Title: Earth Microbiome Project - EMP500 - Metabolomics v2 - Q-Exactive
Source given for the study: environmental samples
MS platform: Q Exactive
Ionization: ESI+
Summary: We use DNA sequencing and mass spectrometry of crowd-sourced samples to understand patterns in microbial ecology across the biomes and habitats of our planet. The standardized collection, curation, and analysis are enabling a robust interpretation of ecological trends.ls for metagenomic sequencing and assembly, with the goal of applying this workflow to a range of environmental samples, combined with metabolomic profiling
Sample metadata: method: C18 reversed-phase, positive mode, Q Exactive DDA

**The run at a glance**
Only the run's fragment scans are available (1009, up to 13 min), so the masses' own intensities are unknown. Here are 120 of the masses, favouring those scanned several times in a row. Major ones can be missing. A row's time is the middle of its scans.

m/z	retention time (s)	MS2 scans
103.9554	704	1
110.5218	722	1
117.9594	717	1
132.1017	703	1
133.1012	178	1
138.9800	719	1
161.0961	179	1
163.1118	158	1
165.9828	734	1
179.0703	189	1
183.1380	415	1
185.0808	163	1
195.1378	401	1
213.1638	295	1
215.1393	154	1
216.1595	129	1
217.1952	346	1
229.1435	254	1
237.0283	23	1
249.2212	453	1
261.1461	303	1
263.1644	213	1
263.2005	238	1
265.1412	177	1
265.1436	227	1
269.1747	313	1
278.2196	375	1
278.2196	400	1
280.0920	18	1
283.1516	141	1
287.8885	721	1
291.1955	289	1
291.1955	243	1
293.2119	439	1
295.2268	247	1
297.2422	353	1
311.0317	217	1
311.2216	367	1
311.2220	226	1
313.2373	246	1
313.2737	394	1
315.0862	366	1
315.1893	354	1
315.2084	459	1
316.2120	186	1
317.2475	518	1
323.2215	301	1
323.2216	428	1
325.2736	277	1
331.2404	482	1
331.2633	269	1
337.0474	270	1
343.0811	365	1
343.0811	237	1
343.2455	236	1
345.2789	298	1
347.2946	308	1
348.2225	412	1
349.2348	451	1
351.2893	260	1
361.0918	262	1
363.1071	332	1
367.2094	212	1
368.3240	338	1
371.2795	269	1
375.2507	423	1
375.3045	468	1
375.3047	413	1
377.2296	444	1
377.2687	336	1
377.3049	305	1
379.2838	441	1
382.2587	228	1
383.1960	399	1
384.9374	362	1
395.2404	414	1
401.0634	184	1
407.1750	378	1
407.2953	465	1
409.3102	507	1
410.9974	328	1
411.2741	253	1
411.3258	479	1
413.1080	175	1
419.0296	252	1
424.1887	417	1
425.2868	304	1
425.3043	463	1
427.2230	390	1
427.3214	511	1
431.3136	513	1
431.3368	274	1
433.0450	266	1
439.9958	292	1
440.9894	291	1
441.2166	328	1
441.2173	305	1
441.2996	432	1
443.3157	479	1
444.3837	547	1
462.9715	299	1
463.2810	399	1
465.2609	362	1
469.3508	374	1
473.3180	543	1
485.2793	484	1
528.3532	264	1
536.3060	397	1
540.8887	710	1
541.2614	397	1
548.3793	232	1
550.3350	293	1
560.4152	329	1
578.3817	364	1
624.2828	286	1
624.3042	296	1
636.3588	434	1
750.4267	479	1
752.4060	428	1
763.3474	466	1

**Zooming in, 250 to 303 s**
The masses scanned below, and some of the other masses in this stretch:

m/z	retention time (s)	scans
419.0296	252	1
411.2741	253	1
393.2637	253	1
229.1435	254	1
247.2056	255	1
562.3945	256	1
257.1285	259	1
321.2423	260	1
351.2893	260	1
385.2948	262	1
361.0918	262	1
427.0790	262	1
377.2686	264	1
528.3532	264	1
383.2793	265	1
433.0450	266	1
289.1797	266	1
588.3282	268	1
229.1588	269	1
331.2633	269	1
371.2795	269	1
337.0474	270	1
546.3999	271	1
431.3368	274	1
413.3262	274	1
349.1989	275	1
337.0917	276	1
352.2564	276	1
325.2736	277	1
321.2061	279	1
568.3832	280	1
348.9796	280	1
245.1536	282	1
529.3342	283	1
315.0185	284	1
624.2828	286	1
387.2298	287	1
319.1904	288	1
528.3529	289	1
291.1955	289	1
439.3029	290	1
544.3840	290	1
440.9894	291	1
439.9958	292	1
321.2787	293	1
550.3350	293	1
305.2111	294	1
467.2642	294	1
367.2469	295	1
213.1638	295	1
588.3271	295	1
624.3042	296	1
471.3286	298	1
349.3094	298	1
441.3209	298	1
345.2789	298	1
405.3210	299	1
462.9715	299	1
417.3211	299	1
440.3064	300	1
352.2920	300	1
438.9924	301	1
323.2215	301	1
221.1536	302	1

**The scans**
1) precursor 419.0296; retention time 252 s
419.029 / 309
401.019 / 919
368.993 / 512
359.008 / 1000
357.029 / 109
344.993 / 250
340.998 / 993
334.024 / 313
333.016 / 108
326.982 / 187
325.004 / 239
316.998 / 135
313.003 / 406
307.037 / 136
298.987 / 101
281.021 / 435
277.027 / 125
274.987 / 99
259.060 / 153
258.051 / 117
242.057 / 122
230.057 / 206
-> Ion formula probably C17H17Cl2O8+.
Peak formulas, by exact mass:
- 419.029: C17H17Cl2O8+ precursor
- 401.019: C17H15Cl2O7+ (loss of H2O)
- 368.993: C16H11Cl2O6+
- 359.008: C15H13Cl2O6+ (loss of C2H4O2)
- 357.029: C16H15Cl2O5+ (loss of CH2O3)
- 344.993: C14H11Cl2O6+ (loss of C3H6O2)
- 340.998: C15H11Cl2O5+ (loss of C2H6O3)
- 334.024: C16H11ClO6+•
- 333.016: C16H10ClO6+
- 326.982: C14H9Cl2O5+ (loss of C3H8O3)
- 316.998: C13H11Cl2O5+
- 313.003: C14H11Cl2O4+
- 307.037: C15H12ClO5+
- 298.987: C13H9Cl2O4+
- 281.021: C13H10ClO5+
- 277.027: C14H10ClO4+
- 274.987: C11H9Cl2O4+
- 259.060: C14H11O5+
- 242.057: C14H10O4+•
- 230.057: C13H10O4+•

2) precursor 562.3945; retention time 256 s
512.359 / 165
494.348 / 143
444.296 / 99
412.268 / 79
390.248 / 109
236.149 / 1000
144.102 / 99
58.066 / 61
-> Ion formula probably C29H56NO9+.
Peak formulas, by exact mass:
- 512.359: C28H50NO7+
- 494.348: C28H48NO6+
- 444.296: C23H42NO7+
- 390.248: C19H36NO7+
- 236.149: C10H22NO5+
- 144.102: C7H14NO2+
- 58.066: C3H8N+

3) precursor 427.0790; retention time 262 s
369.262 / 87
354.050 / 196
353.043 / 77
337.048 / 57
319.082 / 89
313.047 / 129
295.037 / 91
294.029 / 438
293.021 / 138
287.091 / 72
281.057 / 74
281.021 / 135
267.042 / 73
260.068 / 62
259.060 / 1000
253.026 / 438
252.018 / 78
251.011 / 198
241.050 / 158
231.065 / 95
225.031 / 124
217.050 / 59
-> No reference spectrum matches. Tentative formulas, best first: C19H20ClO9+, score 0.36; C23H16NaO7+, score 0.30; C18H20O10P+, score 0.28. Losses from the precursor: C6H10O4 to 281.021.

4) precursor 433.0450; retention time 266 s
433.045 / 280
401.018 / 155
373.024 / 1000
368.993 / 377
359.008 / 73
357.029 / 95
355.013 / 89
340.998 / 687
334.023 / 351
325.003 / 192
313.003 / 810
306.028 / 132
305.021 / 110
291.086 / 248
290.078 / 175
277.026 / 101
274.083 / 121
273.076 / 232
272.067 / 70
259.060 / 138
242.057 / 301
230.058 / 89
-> Reads as metal adduct ion.

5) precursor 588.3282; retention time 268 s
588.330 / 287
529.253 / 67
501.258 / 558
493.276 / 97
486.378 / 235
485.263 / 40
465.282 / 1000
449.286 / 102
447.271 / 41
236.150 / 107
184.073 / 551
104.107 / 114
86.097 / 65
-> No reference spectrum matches. Formula: undetermined. Small ions: 104.107 C5H14NO+, 86.097 C5H12N+.

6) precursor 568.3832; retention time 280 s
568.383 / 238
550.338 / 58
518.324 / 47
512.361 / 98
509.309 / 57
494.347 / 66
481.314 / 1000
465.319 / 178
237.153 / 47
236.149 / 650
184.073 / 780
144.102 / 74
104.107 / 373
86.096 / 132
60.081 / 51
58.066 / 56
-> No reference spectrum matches. Formula: undetermined. Small ions: 144.102 C7H14NO2+, 104.107 C5H14NO+, 86.096 C5H12N+, 60.081 C3H10N+. Possible markers: 104.107 (choline).

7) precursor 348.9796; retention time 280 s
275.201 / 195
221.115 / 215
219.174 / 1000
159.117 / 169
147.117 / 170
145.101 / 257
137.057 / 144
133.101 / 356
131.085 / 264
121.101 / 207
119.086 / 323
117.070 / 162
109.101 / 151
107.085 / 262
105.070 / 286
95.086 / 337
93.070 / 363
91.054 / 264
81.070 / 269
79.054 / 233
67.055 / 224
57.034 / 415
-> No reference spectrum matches. Formula: undetermined. Small ions: 119.086 C9H11+, 117.070 C9H9+, 109.101 C8H13+, 107.085 C8H11+, 105.070 C8H9+, 95.086 C7H11+, 93.070 C7H9+, 91.054 C7H7+, 81.070 C6H9+, 79.054 C6H7+, 67.055 C5H7+. Possible markers: 91.054 (benzyl or tropylium).

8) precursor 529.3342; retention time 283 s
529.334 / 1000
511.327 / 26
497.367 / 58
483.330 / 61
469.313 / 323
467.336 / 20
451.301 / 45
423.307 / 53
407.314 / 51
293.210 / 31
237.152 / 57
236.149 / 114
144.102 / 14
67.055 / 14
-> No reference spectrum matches. Formula: undetermined. Losses from the precursor: C2H4O2 to 469.313.

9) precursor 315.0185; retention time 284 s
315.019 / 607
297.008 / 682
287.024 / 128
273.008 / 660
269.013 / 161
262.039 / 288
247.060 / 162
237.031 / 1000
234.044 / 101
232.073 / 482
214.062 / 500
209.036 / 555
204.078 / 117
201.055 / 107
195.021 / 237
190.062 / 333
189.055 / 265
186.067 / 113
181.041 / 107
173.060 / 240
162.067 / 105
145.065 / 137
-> Ion formula probably C14H13Cl2O4+.
Peak formulas, by exact mass:
- 315.019: C14H13Cl2O4+ precursor
- 297.008: C14H11Cl2O3+ (loss of H2O)
- 287.024: C13H13Cl2O3+ (loss of CO)
- 273.008: C12H11Cl2O3+ (loss of C2H2O)
- 269.013: C13H11Cl2O2+ (loss of CH2O2)
- 262.039: C14H11ClO3+•
- 237.031: C12H10ClO3+ (loss of C2H3ClO)
- 234.044: C13H11ClO2+•
- 232.073: C13H12O4+•
- 214.062: C13H10O3+•
- 209.036: C11H10ClO2+
- 204.078: C12H12O3+•
- 201.055: C12H9O3+
- 195.021: C10H8ClO2+
- 190.062: C11H10O3+•
- 189.055: C11H9O3+
- 186.067: C12H10O2+•
- 181.041: C10H10ClO+
- 173.060: C11H9O2+
- 162.067: C10H10O2+•
- 145.065: C10H9O+

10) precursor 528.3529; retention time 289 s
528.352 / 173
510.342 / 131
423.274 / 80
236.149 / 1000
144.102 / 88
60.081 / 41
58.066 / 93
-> Tentatively the lipid LDGTS 18:3;O2 (C28H49NO8, [M+H]+).
Peak formulas, by exact mass:
- 528.352: C28H50NO8+ precursor
- 510.342: C28H48NO7+ (loss of H2O)
- 423.274: C24H39O6+
- 236.149: C10H22NO5+
- 144.102: C7H14NO2+
- 60.081: C3H10N+
- 58.066: C3H8N+

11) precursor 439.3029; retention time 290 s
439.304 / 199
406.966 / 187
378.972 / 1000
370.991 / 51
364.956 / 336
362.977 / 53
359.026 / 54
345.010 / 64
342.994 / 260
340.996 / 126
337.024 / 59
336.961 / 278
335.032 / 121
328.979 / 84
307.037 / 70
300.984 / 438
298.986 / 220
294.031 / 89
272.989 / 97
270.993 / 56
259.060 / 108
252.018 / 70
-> Ion formula probably C23H44NaO6+. This ion alone may not settle the call. Some main peaks are unassigned, so the spectrum may be mixed.

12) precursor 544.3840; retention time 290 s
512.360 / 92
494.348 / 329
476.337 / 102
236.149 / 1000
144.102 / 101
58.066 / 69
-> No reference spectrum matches. Tentative formulas, best first: C29H54NO8+, score 0.89. The first would be C29H53NO8 as [M+H]+. Under C29H54NO8+: assigned product ions: 494.348 C28H48NO6+, 476.337 C28H46NO5+, 236.149 C10H22NO5+, 144.102 C7H14NO2+, 58.066 C3H8N+.

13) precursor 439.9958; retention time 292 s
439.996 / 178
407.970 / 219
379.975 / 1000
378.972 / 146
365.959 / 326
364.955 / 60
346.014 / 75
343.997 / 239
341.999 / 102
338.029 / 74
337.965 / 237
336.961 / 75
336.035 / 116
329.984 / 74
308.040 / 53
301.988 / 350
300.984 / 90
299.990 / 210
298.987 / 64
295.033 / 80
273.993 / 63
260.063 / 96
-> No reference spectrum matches. Formula: undetermined. Losses from the precursor: CH4O to 407.970, C2H4O2 to 379.975.

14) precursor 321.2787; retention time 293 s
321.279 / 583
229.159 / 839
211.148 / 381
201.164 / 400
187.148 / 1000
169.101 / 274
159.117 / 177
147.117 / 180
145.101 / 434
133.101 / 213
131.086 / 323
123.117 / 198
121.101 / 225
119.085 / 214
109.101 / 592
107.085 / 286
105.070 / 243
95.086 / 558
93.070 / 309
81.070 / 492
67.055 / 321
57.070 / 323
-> Ion formula C21H37O2+; adduct and structure open.
Peak formulas, by exact mass:
- 321.279: C21H37O2+ precursor
- 159.117: C12H15+
- 119.085: C9H11+
- 109.101: C8H13+
- 107.085: C8H11+
- 105.070: C8H9+
- 95.086: C7H11+
- 93.070: C7H9+
- 81.070: C6H9+
- 67.055: C5H7+
- 57.070: C4H9+

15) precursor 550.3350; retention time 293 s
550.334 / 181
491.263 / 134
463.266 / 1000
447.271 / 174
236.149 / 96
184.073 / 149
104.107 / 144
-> Elutes with scan 10, and together they fit one molecule, C28H49NO8, as [M+H]+ there and [M+Na]+ here. Tentatively the lipid LDGTS 18:3;O2 (C28H49NO8, [M+Na]+). This ion alone may not settle the call.
Peak formulas, by exact mass:
- 550.334: C28H49NNaO8+ precursor
- 491.263: C25H40NaO8+ (loss of C3H9N)
- 463.266: C24H40NaO7+ (loss of C4H9NO)
- 447.271: C24H40NaO6+
- 236.149: C10H22NO5+
- 104.107: C5H14NO+

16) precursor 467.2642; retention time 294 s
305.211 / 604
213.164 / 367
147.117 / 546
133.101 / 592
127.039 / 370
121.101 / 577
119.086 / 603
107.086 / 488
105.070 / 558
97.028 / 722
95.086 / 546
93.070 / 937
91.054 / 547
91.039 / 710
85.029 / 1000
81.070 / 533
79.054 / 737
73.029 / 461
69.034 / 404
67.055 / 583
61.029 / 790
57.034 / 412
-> Likely the lipid MGMG 16:4 (C25H40O9, [M+H-H2O]+).
Peak formulas, by exact mass:
- 305.211: C19H29O3+
- 213.164: C16H21+
- 127.039: C6H7O3+
- 119.086: C9H11+
- 107.086: C8H11+
- 105.070: C8H9+
- 97.028: C5H5O2+
- 95.086: C7H11+
- 93.070: C7H9+
- 91.054: C7H7+
- 91.039: C3H7O3+
- 85.029: C4H5O2+
- 81.070: C6H9+
- 79.054: C6H7+
- 73.029: C3H5O2+
- 69.034: C4H5O+
- 67.055: C5H7+
- 61.029: C2H5O2+
- 57.034: C3H5O+

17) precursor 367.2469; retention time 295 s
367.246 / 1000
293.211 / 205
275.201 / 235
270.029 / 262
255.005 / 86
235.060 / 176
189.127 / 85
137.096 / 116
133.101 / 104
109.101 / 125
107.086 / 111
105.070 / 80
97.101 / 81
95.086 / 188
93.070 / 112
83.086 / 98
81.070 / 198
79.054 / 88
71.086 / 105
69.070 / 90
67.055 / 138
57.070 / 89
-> Ion formula C21H35O5+; adduct and structure open.
Peak formulas, by exact mass:
- 367.246: C21H35O5+ precursor
- 293.211: C18H29O3+ (loss of C3H6O2)
- 275.201: C18H27O2+ (loss of C3H8O3)
- 189.127: C13H17O+
- 137.096: C9H13O+
- 109.101: C8H13+
- 107.086: C8H11+
- 105.070: C8H9+
- 97.101: C7H13+
- 95.086: C7H11+
- 93.070: C7H9+
- 83.086: C6H11+
- 81.070: C6H9+
- 79.054: C6H7+
- 71.086: C5H11+
- 69.070: C5H9+
- 67.055: C5H7+
- 57.070: C4H9+

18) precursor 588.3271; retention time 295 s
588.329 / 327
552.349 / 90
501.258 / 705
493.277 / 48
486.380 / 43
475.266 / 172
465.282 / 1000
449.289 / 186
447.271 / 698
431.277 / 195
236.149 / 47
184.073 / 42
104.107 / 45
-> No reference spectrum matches. Tentative formulas, best first: C27H52NNaO9P+, score 0.17.

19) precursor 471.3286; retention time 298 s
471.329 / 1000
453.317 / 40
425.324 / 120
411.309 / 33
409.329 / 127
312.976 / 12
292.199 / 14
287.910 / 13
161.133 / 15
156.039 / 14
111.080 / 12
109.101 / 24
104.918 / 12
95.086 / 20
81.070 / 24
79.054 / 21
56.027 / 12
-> Ion formula probably C24H48NaO7+.
Peak formulas, by exact mass:
- 471.329: C24H48NaO7+ precursor
- 425.324: C23H46NaO5+ (loss of CH2O2)
- 411.309: C22H44NaO5+ (loss of C2H4O2)
- 409.329: C23H46NaO4+ (loss of CH2O3)
- 161.133: C12H17+
- 111.080: C7H11O+
- 109.101: C8H13+
- 95.086: C7H11+
- 81.070: C6H9+
- 79.054: C6H7+

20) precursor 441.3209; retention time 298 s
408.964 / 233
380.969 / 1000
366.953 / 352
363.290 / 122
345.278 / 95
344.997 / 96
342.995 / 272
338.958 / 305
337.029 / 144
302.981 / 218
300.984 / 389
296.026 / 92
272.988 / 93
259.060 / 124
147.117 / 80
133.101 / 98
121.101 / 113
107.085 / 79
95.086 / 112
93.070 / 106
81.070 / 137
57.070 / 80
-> Ion formula probably C25H45O6+. This ion alone may not settle the call. Some main peaks are unassigned, so the spectrum may be mixed.

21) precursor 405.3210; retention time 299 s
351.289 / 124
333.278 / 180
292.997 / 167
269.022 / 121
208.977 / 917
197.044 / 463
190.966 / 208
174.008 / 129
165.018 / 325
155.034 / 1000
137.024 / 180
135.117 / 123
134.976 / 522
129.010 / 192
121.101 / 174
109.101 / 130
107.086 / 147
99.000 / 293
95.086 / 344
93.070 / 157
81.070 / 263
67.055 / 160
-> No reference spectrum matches. Formula: undetermined. Losses from the precursor: 3 H2O to 351.289. Small ions: 155.034 C7H7O4+, 109.101 C8H13+, 107.086 C8H11+, 95.086 C7H11+, 93.070 C7H9+, 81.070 C6H9+, 67.055 C5H7+.

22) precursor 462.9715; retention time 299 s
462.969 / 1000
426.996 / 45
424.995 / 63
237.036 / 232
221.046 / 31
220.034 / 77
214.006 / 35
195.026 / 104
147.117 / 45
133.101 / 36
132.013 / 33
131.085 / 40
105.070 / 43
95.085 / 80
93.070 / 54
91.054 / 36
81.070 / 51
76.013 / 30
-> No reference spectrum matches. Formula: undetermined. Losses from the precursor: HCl to 426.996. Small ions: 105.070 C8H9+, 95.085 C7H11+, 93.070 C7H9+, 91.054 C7H7+, 81.070 C6H9+. Possible markers: 91.054 (benzyl or tropylium).

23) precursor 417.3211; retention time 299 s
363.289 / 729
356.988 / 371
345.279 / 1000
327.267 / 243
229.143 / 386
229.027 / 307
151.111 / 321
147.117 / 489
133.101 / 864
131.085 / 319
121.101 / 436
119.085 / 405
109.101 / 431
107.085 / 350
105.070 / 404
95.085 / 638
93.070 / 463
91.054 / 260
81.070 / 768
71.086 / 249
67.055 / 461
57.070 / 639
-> Ion formula probably C23H45O6+.
Peak formulas, by exact mass:
- 363.289: C23H39O3+ (loss of 3 H2O)
- 345.279: C23H37O2+
- 229.143: C12H21O4+
- 151.111: C10H15O+
- 119.085: C9H11+
- 109.101: C8H13+
- 107.085: C8H11+
- 105.070: C8H9+
- 95.085: C7H11+
- 93.070: C7H9+
- 91.054: C7H7+
- 81.070: C6H9+
- 71.086: C5H11+
- 67.055: C5H7+
- 57.070: C4H9+

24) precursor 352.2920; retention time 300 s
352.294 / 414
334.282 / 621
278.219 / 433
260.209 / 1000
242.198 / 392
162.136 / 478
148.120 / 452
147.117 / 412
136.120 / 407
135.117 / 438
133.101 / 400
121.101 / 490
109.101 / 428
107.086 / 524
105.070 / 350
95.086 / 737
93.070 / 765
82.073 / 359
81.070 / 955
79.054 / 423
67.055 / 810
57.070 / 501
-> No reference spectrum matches. Formula: undetermined. Losses from the precursor: H2O to 334.282. Small ions: 109.101 C8H13+, 107.086 C8H11+, 105.070 C8H9+, 95.086 C7H11+, 93.070 C7H9+, 81.070 C6H9+, 79.054 C6H7+, 67.055 C5H7+.

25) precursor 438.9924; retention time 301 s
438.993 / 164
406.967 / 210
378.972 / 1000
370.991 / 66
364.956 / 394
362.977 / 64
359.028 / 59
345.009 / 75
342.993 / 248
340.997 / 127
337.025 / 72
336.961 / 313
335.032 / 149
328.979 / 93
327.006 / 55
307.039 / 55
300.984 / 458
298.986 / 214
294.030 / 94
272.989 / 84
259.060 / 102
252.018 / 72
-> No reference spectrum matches. Formula: undetermined. Losses from the precursor: CH4O to 406.967, C2H4O2 to 378.972.

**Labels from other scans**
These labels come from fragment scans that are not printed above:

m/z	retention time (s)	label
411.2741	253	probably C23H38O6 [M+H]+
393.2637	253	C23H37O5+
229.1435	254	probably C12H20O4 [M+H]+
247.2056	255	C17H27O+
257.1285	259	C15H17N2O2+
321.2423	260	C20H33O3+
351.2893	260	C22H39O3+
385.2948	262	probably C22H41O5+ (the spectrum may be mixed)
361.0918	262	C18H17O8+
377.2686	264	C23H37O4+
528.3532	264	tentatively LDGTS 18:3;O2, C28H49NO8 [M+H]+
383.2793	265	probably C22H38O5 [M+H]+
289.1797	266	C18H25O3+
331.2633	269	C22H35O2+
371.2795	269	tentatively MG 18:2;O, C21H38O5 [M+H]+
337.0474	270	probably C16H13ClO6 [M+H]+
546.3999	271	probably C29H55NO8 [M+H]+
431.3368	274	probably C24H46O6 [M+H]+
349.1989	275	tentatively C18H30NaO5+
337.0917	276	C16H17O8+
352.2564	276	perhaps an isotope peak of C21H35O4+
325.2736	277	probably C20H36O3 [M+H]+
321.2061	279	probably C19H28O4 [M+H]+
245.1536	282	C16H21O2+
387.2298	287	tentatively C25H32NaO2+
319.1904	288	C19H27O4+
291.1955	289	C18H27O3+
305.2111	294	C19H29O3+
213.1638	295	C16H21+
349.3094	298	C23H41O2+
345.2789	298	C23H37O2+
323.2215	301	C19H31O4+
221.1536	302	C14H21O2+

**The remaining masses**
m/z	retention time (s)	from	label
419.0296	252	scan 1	tentatively C17H17Cl2O8+
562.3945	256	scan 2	tentatively C29H56NO9+
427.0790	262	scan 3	unknown
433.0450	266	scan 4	probably a metal adduct ion
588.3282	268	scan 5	unknown
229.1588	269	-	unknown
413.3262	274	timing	probably [M+H-H2O]+ of the molecule that gives 431.3368 (C24H46O6)
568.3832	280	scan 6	unknown
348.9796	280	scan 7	unknown
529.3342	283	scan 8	unknown
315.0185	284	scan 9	tentatively C14H13Cl2O4+
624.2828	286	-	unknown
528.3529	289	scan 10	tentatively LDGTS 18:3;O2, C28H49NO8 [M+H]+
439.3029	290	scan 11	tentatively C23H44NaO6+ (the spectrum may be mixed)
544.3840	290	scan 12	unknown
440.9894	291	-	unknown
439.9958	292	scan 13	unknown
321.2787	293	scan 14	C21H37O2+
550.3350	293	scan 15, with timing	probably [M+Na]+ of the molecule that gives 528.3529 (tentatively LDGTS 18:3;O2)
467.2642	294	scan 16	likely MGMG 16:4, C25H40O9 [M+H-H2O]+
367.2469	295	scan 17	C21H35O5+
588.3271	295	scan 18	unknown
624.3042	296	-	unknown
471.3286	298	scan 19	tentatively C24H48NaO7+
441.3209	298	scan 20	tentatively C25H45O6+ (the spectrum may be mixed)
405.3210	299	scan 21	unknown
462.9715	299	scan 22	unknown
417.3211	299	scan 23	tentatively C23H45O6+
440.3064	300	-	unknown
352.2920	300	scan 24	unknown
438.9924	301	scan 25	unknown

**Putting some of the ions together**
- At 274 s, 2 masses probably come from one molecule, C24H46O6: 431.3368 [M+H]+ and 413.3262 [M+H-H2O]+.
- At 289 s, 2 masses probably come from one molecule, tentatively LDGTS 18:3;O2 (C28H49NO8): 528.3529 [M+H]+ and 550.3350 [M+Na]+.